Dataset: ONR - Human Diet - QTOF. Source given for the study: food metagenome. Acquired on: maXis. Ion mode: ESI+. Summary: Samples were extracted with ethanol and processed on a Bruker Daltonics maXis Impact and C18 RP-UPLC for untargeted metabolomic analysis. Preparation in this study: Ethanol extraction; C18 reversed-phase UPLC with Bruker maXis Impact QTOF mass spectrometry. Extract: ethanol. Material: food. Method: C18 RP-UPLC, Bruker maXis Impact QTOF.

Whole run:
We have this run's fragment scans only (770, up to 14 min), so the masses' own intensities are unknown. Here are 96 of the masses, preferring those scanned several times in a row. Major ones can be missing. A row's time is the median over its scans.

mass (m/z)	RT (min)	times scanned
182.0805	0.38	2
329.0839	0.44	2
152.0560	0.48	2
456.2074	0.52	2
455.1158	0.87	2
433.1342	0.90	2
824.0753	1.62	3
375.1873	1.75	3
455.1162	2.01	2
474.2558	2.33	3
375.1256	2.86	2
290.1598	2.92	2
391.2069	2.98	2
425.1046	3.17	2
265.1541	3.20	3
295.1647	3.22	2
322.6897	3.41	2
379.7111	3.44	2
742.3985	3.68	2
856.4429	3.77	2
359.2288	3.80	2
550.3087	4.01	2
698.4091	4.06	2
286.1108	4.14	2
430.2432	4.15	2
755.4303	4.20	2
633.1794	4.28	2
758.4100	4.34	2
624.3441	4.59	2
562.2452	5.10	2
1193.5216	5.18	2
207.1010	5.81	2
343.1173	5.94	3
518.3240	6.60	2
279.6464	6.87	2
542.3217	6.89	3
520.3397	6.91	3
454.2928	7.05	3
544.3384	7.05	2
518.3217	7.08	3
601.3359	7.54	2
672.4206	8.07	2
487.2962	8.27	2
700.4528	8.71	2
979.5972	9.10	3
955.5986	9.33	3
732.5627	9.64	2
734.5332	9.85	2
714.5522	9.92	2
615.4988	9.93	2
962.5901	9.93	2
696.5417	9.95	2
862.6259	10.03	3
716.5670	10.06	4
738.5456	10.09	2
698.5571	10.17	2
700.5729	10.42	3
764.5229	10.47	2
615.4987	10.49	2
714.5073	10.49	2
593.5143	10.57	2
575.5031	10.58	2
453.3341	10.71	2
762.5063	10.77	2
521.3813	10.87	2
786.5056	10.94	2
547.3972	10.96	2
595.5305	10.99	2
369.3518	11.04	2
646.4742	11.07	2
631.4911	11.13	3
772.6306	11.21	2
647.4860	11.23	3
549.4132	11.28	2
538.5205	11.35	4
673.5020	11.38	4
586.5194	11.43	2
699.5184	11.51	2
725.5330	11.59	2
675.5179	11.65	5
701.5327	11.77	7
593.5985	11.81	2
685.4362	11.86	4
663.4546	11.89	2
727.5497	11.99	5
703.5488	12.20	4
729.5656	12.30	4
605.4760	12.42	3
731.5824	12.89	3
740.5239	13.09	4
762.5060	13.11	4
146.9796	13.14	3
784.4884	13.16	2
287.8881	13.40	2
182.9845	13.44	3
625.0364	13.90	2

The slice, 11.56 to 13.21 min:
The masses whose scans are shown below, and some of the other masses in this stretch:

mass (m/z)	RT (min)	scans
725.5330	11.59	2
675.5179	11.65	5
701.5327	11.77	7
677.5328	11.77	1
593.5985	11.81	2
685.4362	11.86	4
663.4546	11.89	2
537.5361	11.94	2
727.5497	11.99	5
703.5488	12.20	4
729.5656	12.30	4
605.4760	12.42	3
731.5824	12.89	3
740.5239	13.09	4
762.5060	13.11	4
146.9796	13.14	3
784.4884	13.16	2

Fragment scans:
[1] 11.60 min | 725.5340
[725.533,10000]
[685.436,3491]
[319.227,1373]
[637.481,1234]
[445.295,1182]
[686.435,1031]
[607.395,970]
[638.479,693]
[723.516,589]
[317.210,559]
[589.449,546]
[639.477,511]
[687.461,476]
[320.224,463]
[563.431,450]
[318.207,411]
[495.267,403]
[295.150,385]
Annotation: Ion formula probably C43H74NaO7+. This scan alone may not settle the call.

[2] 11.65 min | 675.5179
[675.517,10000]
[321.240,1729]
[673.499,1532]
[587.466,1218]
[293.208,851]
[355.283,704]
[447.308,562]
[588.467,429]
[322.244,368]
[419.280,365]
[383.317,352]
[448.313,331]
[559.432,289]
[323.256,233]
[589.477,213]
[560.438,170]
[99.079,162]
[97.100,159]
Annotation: Ion formula probably C39H72NaO7+.
Peaks:
97.100 C7H13+
293.208 C16H30NaO3+
321.240 C18H34NaO3+
323.256 C20H35O3+
355.283 C21H39O4+
447.308 C25H44NaO5+
559.432 C33H60NaO5+
587.466 C37H63O5+
589.477 C35H66NaO5+ (loss of C4H6O2)
675.517 C39H72NaO7+ precursor

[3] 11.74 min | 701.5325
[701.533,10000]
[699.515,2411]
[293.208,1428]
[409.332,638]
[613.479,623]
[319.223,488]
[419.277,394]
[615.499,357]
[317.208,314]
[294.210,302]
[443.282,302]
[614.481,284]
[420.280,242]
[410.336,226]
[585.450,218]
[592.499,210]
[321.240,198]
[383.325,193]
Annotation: Ion formula probably C41H74NaO7+.

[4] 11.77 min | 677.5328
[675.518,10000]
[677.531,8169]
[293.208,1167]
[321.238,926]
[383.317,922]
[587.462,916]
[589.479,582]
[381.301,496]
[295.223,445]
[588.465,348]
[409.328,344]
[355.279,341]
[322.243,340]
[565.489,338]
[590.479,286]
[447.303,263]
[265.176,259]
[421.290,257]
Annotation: Ion formula probably C39H74NaO7+.

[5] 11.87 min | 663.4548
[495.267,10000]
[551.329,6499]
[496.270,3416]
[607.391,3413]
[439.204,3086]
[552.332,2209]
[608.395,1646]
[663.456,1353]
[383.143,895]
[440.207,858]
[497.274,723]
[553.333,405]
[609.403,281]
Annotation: [M+H]+ of C42H63O4P, probably Tris(2,4-di-tert-butylphenyl)phosphate, CC(C)(C)c1ccc(OP(=O)(Oc2ccc(C(C)(C)C)cc2C(C)(C)C)Oc2ccc(C(C)(C)C)cc2C(C)(C)C)c(C(C)(C)C)c1.

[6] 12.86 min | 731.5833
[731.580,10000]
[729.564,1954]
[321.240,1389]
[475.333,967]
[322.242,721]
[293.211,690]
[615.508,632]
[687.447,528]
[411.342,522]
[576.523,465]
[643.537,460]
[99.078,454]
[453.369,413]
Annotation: Ion formula probably C43H80NaO7+.

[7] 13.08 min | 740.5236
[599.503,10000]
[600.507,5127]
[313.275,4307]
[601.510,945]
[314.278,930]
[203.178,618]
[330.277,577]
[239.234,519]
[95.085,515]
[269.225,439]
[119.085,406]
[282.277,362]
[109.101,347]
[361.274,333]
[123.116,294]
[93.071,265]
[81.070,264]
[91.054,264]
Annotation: phosphatidylethanolamine; PE 36:4; C41H74NO8P; [M+H]+.
Peaks:
95.085 C7H11+
119.085 C9H11+
203.178 C15H23+
269.225 C20H29+
313.275 C22H35N+•
330.277 C22H36NO+
599.503 C39H67O4+
600.507 C35H71NO4P+

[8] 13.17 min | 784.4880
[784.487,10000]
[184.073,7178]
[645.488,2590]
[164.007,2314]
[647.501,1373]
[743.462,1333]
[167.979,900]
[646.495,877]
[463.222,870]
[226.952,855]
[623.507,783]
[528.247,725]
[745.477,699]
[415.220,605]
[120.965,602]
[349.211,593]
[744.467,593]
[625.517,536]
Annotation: Elutes with scan 7, and together they fit one molecule, C41H74NO8P, as [M+H]+ there and [M+2Na-H]+ here. Without that clue: Ion formula probably C43H72NNaO8P+. Estimated probability 0.58.
Peaks:
164.007 C2H8NNaO4P+
415.220 C19H37NaO6P+
528.247 C27H40NNaO6P+
645.488 C39H68NO4P+•
646.495 C39H69NO4P+
784.487 C43H72NNaO8P+ precursor

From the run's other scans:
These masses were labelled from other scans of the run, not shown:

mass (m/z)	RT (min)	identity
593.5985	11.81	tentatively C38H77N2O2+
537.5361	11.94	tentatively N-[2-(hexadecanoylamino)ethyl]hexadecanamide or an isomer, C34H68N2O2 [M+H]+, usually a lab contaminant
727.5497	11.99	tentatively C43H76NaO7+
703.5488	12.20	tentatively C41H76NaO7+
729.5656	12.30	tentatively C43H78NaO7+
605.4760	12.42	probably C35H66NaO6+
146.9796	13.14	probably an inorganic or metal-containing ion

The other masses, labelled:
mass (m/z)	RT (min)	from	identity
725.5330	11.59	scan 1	tentatively C43H74NaO7+
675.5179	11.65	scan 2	tentatively C39H72NaO7+
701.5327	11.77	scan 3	tentatively C41H74NaO7+
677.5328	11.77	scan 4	tentatively C39H74NaO7+
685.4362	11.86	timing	probably [M+Na]+ of the molecule that gives 663.4546 (likely Tris(2,4-di-tert-butylphenyl)phosphate), usually a lab contaminant
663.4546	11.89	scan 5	likely Tris(2,4-di-tert-butylphenyl)phosphate, C42H63O4P [M+H]+, usually a lab contaminant
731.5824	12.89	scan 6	tentatively C43H80NaO7+
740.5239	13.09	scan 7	PE 36:4, C41H74NO8P [M+H]+
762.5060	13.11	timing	probably [M+Na]+ of the molecule that gives 740.5239 (PE 36:4)
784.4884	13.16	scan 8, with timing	tentatively C43H72NNaO8P+, though it may just be [M+2Na-H]+ of the molecule that gives 740.5239 (PE 36:4)

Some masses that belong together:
- At 11.89 min, 2 masses probably come from one molecule, likely Tris(2,4-di-tert-butylphenyl)phosphate (C42H63O4P), usually a lab contaminant: 663.4546 [M+H]+ and 685.4362 [M+Na]+.
- At 13.09 min, 2 masses probably come from one molecule, PE 36:4 (C41H74NO8P): 740.5239 [M+H]+ and 762.5060 [M+Na]+.